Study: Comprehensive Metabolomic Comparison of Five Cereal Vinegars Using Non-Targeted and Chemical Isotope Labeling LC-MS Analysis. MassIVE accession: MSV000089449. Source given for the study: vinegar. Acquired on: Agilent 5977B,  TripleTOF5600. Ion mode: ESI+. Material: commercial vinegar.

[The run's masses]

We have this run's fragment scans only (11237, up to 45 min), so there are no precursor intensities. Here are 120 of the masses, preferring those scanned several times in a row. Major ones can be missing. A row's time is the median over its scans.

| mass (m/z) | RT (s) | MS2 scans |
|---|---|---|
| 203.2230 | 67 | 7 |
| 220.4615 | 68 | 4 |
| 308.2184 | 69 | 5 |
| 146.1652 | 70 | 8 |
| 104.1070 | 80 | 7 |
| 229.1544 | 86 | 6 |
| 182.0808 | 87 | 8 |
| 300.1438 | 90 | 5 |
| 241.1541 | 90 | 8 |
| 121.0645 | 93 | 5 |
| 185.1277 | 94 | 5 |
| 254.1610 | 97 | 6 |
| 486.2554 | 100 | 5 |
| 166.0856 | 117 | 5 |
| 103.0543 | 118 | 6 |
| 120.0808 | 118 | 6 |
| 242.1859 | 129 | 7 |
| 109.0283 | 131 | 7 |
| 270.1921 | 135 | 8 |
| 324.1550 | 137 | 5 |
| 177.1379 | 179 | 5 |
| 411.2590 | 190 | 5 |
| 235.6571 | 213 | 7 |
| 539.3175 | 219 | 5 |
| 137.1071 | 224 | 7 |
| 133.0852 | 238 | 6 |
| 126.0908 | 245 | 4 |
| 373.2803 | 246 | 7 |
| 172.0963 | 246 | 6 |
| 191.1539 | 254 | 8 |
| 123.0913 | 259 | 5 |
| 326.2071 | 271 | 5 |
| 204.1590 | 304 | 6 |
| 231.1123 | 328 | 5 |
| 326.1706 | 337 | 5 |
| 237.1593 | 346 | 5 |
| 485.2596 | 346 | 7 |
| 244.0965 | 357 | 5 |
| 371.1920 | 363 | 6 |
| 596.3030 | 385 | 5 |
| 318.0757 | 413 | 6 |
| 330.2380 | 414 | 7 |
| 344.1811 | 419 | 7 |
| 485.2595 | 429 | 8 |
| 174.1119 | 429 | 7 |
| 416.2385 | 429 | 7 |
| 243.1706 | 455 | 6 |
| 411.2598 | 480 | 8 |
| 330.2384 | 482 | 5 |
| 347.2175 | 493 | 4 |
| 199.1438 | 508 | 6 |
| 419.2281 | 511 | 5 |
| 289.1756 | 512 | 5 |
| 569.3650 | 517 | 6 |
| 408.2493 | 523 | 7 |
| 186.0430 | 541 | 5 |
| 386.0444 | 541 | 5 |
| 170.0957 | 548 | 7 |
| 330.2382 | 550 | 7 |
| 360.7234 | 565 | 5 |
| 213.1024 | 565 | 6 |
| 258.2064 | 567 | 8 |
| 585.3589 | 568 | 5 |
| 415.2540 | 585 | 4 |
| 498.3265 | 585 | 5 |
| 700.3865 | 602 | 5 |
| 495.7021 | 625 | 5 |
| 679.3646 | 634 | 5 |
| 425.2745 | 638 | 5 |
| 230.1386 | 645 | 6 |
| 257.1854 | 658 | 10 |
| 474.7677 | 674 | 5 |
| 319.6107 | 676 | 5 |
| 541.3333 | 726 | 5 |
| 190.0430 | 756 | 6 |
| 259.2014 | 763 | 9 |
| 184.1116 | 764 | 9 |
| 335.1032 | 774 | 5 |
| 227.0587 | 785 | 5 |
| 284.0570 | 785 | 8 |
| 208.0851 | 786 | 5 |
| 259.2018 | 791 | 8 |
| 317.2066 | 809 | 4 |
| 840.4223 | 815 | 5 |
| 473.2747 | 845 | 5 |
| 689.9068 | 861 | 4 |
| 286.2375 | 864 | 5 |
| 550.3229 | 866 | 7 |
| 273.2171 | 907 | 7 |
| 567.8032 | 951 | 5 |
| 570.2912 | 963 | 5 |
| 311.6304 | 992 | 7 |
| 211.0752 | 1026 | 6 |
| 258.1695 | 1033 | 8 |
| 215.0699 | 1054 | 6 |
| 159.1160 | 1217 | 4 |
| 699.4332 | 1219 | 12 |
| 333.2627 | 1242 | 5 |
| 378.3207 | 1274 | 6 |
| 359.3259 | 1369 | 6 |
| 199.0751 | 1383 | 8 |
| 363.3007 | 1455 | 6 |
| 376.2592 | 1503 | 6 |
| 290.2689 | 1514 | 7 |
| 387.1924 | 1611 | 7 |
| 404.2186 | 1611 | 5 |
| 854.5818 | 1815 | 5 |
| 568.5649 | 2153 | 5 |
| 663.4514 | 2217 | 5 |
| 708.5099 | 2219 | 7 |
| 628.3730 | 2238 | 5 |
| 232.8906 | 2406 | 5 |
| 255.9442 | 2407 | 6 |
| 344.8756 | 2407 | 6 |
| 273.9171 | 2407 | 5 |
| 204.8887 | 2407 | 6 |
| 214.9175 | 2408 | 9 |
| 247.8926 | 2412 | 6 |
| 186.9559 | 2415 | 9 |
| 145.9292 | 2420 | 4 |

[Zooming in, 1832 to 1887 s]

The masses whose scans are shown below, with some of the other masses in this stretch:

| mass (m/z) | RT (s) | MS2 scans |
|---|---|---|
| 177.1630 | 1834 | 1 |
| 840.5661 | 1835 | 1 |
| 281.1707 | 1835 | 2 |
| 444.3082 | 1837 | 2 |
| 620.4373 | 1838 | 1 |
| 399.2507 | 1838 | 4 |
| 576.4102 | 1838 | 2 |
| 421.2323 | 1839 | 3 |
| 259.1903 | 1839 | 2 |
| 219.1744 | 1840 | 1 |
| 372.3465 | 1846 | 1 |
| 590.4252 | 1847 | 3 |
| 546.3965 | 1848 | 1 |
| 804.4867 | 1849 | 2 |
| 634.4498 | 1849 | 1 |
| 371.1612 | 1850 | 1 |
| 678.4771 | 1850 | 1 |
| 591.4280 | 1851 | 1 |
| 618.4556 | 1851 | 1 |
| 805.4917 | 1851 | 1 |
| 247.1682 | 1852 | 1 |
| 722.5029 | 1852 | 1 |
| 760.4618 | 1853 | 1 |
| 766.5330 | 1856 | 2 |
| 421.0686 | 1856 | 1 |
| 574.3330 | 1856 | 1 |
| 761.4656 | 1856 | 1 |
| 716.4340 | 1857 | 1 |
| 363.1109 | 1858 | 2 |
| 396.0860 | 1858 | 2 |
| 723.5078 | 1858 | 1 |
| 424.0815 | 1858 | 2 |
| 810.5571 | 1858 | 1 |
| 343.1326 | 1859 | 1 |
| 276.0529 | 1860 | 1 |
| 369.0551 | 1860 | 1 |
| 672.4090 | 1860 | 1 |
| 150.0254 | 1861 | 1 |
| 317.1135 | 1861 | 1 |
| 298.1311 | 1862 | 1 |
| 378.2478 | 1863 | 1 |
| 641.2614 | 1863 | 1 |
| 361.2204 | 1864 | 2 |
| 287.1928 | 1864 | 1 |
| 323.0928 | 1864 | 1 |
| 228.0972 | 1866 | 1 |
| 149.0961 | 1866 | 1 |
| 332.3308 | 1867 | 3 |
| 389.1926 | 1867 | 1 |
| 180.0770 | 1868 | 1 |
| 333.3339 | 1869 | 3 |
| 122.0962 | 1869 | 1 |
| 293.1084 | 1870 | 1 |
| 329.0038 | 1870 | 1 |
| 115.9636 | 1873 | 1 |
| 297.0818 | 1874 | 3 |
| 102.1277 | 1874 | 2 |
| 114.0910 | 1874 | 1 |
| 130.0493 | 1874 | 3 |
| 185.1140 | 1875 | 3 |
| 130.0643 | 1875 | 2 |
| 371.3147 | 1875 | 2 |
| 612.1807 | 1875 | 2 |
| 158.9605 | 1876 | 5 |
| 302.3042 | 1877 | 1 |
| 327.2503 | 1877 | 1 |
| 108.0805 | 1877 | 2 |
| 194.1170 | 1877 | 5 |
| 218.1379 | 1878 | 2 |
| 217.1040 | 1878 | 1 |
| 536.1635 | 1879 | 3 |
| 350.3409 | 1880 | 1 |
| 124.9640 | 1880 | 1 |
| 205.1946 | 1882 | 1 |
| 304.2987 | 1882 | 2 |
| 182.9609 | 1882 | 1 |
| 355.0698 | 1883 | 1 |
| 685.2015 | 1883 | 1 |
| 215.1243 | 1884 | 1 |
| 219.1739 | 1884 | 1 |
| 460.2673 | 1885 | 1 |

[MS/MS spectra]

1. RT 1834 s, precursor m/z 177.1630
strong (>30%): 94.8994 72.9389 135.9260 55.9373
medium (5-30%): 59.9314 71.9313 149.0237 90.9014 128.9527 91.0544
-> Tentative composition C13H21+. Another ion of the same compound would help confirm this. Some main peaks are unassigned, so the spectrum may be mixed.

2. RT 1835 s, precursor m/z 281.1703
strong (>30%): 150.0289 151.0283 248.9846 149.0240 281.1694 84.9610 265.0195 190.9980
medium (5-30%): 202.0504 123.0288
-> Unknown.

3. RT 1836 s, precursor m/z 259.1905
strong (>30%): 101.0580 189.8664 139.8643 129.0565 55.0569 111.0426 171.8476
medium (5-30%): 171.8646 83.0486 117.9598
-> C14H27O4+; most likely C14H26O4 as [M+H]+. No structure assigned. Some main peaks are unassigned, so the spectrum may be mixed.

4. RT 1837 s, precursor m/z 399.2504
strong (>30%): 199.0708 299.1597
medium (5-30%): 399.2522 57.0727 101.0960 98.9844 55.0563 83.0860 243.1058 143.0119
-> The ion is C18H40O7P+. This scan alone may not settle the call.

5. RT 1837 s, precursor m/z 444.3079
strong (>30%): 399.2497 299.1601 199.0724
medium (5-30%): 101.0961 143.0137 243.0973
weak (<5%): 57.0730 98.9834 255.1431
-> C20H47NO7P+; most likely C20H43O7P as [M+NH4]+. No structure assigned. Estimated probability 0.82.
Structure candidates for C20H43O7P [M+NH4]+, most likely first:
  CCCCCCOCCOP(=O)(OCCOCCCC)OCCOCCCC (in silico) 0.10
  not listed 0.90
Peaks:
  101.0961 C6H13O+
  199.0724 C6H16O5P+
  399.2497 C18H40O7P+

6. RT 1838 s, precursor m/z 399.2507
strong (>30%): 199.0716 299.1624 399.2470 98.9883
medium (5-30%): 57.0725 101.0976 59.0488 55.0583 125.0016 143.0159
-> Putatively Tri(butoxyethyl)phosphate (C18H39O7P, [M+H]+): CCCCOCCOP(=O)(OCCOCCCC)OCCOCCCC.
Peaks:
  59.0488 C3H7O+
  299.1624 C12H28O6P+
  399.2470 precursor

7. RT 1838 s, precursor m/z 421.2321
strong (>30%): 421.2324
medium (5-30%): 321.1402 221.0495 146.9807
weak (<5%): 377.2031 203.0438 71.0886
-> Elutes with scan 6, and together they fit one molecule, C18H39O7P, as [M+H]+ there and [M+Na]+ here. The ion is then C18H39NaO7P+.

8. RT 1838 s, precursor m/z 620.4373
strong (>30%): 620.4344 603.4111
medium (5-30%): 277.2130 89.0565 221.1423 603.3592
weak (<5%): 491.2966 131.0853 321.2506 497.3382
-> Tentatively CCCCCCCCc1ccc(OCCOCCOCCOCCOCCOCCOCCOCCOCCO)cc1 (C32H58O10, [M+NH4]+). This scan alone may not settle the call. Estimated probability 0.62.
Structure candidates for C32H58O10 [M+NH4]+, most likely first:
  CCCCCCCCc1ccc(OCCOCCOCCOCCOCCOCCOCCOCCOCCO)cc1 0.62
  not listed 0.38
Peaks:
  131.0853 C10H11+
  603.4111 C32H59O10+
  620.4344 precursor

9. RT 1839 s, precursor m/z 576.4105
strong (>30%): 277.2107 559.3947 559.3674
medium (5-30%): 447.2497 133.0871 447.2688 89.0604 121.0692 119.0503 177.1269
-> The ion is C30H58NO9+. This scan alone may not settle the call.

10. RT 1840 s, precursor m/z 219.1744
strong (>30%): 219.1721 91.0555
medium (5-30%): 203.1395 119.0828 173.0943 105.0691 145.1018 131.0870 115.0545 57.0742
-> Small ions: 145.1018 C11H13+, 91.0555 C7H7+. Commonly read as 91.0555 (benzyl or tropylium), though other structures fit.

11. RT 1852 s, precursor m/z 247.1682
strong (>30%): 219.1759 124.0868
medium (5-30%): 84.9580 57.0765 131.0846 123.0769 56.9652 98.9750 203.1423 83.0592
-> Tentative composition C16H23O2+.

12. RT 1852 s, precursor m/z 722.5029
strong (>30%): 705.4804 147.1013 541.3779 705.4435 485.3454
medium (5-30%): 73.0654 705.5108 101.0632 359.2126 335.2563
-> Mass differences fit NH3 to 705.4804. Small ions: 73.0654 C4H9O+.

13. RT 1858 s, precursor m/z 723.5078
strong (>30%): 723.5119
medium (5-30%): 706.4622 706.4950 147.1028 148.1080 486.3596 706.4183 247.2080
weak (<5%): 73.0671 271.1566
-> Small ions: 148.1080 C5H14N3O2+, 147.1028 C7H15O3+.

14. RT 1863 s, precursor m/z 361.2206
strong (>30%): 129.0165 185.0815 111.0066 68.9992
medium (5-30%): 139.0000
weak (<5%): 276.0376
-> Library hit: Tributyl citrate; C18H32O7; [M+H]+; CCCCOC(=O)CC(O)(CC(=O)OCCCC)C(=O)OCCCC.
Peaks:
  185.0815 C9H13O4+

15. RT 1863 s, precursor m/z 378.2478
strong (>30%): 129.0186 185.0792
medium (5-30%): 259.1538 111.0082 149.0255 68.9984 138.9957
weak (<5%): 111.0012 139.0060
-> Elutes with scan 14, and together they fit one molecule, C18H32O7, as [M+H]+ there and [M+NH4]+ here. [M+NH4]+ of Tributyl citrate (C18H32O7); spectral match. CCCCOC(=O)CC(O)(CC(=O)OCCCC)C(=O)OCCCC.
Peaks:
  111.0082 C5H3O3+
  129.0186 C5H5O4+
  259.1538 C13H23O5+

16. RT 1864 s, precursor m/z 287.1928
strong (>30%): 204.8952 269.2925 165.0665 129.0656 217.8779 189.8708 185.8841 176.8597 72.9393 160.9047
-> Unassigned.

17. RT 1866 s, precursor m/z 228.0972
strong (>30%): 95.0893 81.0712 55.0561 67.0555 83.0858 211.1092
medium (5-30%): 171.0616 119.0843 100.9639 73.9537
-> Unassigned.

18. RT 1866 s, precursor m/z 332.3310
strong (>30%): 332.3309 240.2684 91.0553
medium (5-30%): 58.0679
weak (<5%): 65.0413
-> [M]+ of C23H42N: Benzyl-dimethyl-tetradecylammonium, CCCCCCCCCCCCCC[N+](C)(C)Cc1ccccc1, or an isomer much like it. Estimated probability 0.96. Likely class: Benzene and substituted derivatives.
Peaks:
  91.0553 C7H7+
  240.2684 C16H34N+
  332.3309 precursor

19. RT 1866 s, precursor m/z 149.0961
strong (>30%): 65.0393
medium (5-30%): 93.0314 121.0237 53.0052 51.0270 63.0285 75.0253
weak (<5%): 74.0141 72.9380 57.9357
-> The ion is C10H13O+. Estimated probability 0.99.
Structure candidates for C10H14O2 [M+H-H2O]+, most likely first:
  4-butoxyphenol, CCCCOc1ccc(O)cc1 0.19
  not listed 0.81
Peaks:
  65.0393 C5H5+

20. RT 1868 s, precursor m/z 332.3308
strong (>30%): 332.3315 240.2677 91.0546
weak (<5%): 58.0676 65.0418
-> [M]+ of C23H42N: Benzyl-dimethyl-tetradecylammonium, CCCCCCCCCCCCCC[N+](C)(C)Cc1ccccc1, or an isomer much like it. Estimated probability 0.96.
Peaks:
  91.0546 C7H7+
  240.2677 C16H34N+
  332.3315 precursor

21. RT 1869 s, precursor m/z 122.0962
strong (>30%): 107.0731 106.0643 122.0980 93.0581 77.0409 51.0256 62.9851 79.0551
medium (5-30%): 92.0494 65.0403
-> C8H12N+; most likely C8H11N as [M+H]+. No structure assigned. Estimated probability 0.96.
Structure candidates for C8H11N [M+H]+, most likely first:
  N,N-Dimethylaniline, CN(C)c1ccccc1 0.44
  2,4,6-Trimethylpyridine, Cc1cc(C)nc(C)c1 0.11
  2,4-Dimethylaniline, Cc1ccc(N)c(C)c1 0.05
  not listed 0.40
Peaks:
  79.0551 C6H7+
  92.0494 C6H6N+
  93.0581 C6H7N+•
  106.0643 C7H8N+
  107.0731 C7H9N+•
  122.0980 precursor

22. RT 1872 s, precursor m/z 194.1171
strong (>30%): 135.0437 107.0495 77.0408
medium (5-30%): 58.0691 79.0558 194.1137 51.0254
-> The ion is C11H16NO2+. Estimated probability 1.00.
Structure candidates for C11H16NO2 [M]+, most likely first:
  (4-carboxyphenyl)methyl-trimethylazanium, C[N+](C)(C)Cc1ccc(C(=O)O)cc1 0.12
  C[N+](C)(C)CC(=O)c1ccc(O)cc1 (in silico) 0.05
  not listed 0.83
Peaks:
  107.0495 C7H7O+
  135.0437 C8H7O2+

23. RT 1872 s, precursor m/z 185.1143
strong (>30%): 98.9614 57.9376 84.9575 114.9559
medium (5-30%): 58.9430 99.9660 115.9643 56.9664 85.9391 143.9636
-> Reads as inorganic or metal-containing ion. Estimated probability 0.80.

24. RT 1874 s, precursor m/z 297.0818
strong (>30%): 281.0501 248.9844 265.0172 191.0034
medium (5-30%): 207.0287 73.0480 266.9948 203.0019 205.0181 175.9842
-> Reads as siloxane background ion. Estimated probability 0.95.

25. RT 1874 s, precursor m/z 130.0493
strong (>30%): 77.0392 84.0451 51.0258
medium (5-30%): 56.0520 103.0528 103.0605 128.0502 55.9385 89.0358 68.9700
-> The ion is C5H8NO3+.

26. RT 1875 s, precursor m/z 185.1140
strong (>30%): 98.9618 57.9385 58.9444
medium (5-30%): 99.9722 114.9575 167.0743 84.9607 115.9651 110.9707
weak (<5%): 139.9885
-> Reads as inorganic or metal-containing ion. Estimated probability 0.80.

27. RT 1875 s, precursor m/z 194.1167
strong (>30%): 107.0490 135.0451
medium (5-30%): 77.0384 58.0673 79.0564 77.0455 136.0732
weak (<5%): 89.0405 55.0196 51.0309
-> The ion is C11H16NO2+. Estimated probability 1.00.
Peaks:
  77.0384 C6H5+
  107.0490 C7H7O+
  135.0451 C8H7O2+

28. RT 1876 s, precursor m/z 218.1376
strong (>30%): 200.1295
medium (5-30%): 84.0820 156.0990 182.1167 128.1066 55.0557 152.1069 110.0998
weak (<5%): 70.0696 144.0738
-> The ion is C10H20NO4+. Estimated probability 1.00.
Peaks:
  84.0820 C5H10N+
  128.1066 C7H14NO+
  152.1069 C9H14NO+
  182.1167 C10H16NO2+
  200.1295 C10H18NO3+

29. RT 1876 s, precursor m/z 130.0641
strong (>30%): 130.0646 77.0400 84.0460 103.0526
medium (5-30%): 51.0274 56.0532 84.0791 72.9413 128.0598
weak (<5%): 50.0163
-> Tentative composition C9H8N+. This scan alone may not settle the call.

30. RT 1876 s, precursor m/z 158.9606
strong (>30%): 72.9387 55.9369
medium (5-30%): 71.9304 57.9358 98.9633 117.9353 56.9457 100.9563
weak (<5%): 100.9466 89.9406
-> Reads as inorganic or metal-containing ion. Estimated probability 0.80.

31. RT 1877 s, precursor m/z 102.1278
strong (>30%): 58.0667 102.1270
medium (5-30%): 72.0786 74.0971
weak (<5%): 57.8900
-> The ion is C6H16N+. This scan alone may not settle the call. Some main peaks are unassigned, so the spectrum may be mixed.

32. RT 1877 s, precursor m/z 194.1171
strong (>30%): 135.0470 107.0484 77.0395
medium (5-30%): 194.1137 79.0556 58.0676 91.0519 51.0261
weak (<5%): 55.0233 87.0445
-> The ion is C11H16NO2+. This scan alone may not settle the call. Estimated probability 0.98.
Structure candidates for C11H16NO2 [M]+, most likely first:
  (4-carboxyphenyl)methyl-trimethylazanium, C[N+](C)(C)Cc1ccc(C(=O)O)cc1 0.22
  C[N+](C)(C)CC(=O)c1ccc(O)cc1 (in silico) 0.04
  not listed 0.74
Peaks:
  77.0395 C6H5+
  107.0484 C7H7O+

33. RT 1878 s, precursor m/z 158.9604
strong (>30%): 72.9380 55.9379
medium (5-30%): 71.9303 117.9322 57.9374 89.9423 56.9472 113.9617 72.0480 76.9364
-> Reads as inorganic or metal-containing ion. Estimated probability 0.80.

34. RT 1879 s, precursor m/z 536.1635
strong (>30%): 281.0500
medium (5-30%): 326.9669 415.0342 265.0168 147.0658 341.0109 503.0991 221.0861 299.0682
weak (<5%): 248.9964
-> Reads as siloxane background ion. Estimated probability 0.95.

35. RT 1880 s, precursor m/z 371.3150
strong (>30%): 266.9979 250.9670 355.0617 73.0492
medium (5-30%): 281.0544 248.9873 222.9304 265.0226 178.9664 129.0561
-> Reads as siloxane background ion. Estimated probability 0.95.

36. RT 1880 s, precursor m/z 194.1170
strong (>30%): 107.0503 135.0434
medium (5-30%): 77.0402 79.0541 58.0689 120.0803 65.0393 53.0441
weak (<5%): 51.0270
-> The ion is C11H16NO2+. Estimated probability 1.00.
Peaks:
  65.0393 C5H5+
  79.0541 C6H7+
  107.0503 C7H7O+
  120.0803 C8H10N+
  135.0434 C8H7O2+

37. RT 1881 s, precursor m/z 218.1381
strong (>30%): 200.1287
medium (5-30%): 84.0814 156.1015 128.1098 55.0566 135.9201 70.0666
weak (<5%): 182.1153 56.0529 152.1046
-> The ion is C10H20NO4+. Estimated probability 1.00.
Peaks:
  84.0814 C5H10N+
  156.1015 C8H14NO2+
  200.1287 C10H18NO3+

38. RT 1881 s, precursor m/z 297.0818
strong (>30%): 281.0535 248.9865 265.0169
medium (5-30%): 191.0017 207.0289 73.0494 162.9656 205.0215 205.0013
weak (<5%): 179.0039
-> Reads as siloxane background ion. Estimated probability 0.95.

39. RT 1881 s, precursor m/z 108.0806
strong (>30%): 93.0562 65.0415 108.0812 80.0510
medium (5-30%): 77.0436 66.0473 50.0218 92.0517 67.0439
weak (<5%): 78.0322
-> Tentative composition C7H10N+. This spectrum alone may not be enough to confirm it.

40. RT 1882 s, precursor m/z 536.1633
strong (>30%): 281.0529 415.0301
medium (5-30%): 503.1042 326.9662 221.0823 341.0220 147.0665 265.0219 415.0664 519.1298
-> Reads as siloxane background ion. Estimated probability 0.95.

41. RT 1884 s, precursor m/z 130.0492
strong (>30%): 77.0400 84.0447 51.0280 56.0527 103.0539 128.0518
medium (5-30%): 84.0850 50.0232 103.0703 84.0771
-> The ion is C5H8NO3+. Some main peaks are unassigned, so the spectrum may be mixed.

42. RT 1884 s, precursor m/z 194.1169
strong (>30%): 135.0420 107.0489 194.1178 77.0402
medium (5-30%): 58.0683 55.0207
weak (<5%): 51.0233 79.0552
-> The ion is C11H16NO2+. This scan alone may not settle the call. Some main peaks are unassigned, so the spectrum may be mixed.

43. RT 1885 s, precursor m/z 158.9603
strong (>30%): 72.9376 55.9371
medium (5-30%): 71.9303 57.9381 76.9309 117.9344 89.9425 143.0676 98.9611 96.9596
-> Reads as inorganic or metal-containing ion. Estimated probability 0.80.

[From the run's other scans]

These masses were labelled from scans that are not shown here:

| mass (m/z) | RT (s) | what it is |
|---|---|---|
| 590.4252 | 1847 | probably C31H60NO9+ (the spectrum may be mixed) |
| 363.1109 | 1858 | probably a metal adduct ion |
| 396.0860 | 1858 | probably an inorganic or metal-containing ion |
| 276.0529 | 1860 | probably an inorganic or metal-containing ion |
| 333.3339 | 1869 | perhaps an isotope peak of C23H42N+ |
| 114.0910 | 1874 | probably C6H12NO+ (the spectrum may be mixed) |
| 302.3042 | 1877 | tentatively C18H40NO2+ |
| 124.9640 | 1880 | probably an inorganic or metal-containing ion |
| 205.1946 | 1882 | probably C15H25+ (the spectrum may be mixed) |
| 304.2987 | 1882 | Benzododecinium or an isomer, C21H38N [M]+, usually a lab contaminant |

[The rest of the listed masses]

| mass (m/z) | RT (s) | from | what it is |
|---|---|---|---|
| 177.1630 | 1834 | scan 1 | tentatively C13H21+ (the spectrum may be mixed) |
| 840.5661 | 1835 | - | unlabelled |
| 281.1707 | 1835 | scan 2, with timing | probably [M+Na]+ of the molecule that gives 259.1903 (C14H26O4) |
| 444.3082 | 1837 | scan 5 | probably C20H43O7P [M+NH4]+ |
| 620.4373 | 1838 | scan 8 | tentatively CCCCCCCCc1ccc(OCCOCCOCCOCCOCCOCCOCCOCCOCCO)cc1, C32H58O10 [M+NH4]+, usually a lab contaminant |
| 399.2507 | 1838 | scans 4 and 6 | putatively Tri(butoxyethyl)phosphate, C18H39O7P [M+H]+, usually a lab contaminant |
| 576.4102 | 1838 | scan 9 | probably C30H58NO9+ |
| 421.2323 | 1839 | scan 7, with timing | probably [M+Na]+ of the molecule that gives 399.2507 (putatively Tri(butoxyethyl)phosphate), usually a lab contaminant |
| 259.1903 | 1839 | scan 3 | probably C14H26O4 [M+H]+ (the spectrum may be mixed) |
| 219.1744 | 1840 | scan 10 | unlabelled |
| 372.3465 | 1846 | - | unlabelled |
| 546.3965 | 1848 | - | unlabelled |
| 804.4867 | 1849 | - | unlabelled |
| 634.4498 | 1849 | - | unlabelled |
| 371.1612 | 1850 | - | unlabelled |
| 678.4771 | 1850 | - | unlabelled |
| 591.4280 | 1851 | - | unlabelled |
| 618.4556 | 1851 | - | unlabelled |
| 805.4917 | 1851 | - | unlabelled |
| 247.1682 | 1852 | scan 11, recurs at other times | tentatively C16H23O2+ (perhaps background, or a peak's tail) |
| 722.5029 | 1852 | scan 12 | unlabelled |
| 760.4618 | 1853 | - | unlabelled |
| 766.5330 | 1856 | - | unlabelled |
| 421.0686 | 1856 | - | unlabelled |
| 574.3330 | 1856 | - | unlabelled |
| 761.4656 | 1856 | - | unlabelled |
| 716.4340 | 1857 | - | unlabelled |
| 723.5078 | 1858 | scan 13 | unlabelled |
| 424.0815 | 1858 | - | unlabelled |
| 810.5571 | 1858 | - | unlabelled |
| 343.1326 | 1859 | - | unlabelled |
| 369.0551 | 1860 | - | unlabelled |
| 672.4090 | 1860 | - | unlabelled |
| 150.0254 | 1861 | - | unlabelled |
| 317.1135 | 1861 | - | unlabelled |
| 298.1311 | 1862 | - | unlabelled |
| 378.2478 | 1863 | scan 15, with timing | probably [M+NH4]+ of the molecule that gives 361.2204 (putatively Tributyl citrate), usually a lab contaminant |
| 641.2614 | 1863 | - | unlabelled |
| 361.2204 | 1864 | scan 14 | putatively Tributyl citrate, C18H32O7 [M+H]+, usually a lab contaminant |
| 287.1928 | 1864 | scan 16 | unlabelled |
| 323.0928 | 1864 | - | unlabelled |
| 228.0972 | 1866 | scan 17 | unlabelled |
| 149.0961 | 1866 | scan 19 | C10H13O+ |
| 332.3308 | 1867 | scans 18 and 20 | Benzyl-dimethyl-tetradecylammonium or an isomer, C23H42N [M]+, usually a lab contaminant |
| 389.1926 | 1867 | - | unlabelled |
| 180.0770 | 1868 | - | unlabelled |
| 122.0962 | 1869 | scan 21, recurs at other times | probably C8H11N [M+H]+ (perhaps background, or a peak's tail) |
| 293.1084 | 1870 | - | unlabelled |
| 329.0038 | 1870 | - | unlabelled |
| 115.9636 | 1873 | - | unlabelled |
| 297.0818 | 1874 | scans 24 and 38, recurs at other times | probably a siloxane background ion (perhaps background, or a peak's tail) |
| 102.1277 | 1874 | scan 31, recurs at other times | probably C6H16N+ (the spectrum may be mixed) (perhaps background, or a peak's tail) |
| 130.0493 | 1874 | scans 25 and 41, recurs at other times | probably C5H8NO3+ (perhaps background, or a peak's tail) |
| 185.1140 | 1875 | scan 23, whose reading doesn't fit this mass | unlabelled |
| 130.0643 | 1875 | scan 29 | tentatively C9H8N+ |
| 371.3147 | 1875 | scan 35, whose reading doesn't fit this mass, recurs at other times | unlabelled (perhaps background, or a peak's tail) |
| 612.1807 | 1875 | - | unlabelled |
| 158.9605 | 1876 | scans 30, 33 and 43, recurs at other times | probably an inorganic or metal-containing ion (perhaps background, or a peak's tail) |
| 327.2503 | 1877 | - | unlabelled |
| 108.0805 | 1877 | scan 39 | tentatively C7H10N+ |
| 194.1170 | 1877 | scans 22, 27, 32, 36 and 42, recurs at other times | C11H16NO2+ (perhaps background, or a peak's tail) |
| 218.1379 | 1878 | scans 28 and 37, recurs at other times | C10H20NO4+ (perhaps background, or a peak's tail) |
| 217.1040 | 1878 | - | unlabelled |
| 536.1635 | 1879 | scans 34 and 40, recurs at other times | probably a siloxane background ion (perhaps background, or a peak's tail) |
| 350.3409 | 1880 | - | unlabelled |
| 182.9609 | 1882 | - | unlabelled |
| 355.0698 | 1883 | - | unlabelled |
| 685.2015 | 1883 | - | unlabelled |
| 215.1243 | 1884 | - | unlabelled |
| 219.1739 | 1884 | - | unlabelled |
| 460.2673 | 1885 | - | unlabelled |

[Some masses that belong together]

- At 1838 s, 2 masses probably come from one molecule, putatively Tri(butoxyethyl)phosphate (C18H39O7P), usually a lab contaminant: 399.2507 [M+H]+ and 421.2323 [M+Na]+.
- At 1839 s, 2 masses probably come from one molecule, C14H26O4: 259.1903 [M+H]+ and 281.1707 [M+Na]+.
- At 1864 s, 2 masses probably come from one molecule, putatively Tributyl citrate (C18H32O7), usually a lab contaminant: 361.2204 [M+H]+ and 378.2478 [M+NH4]+.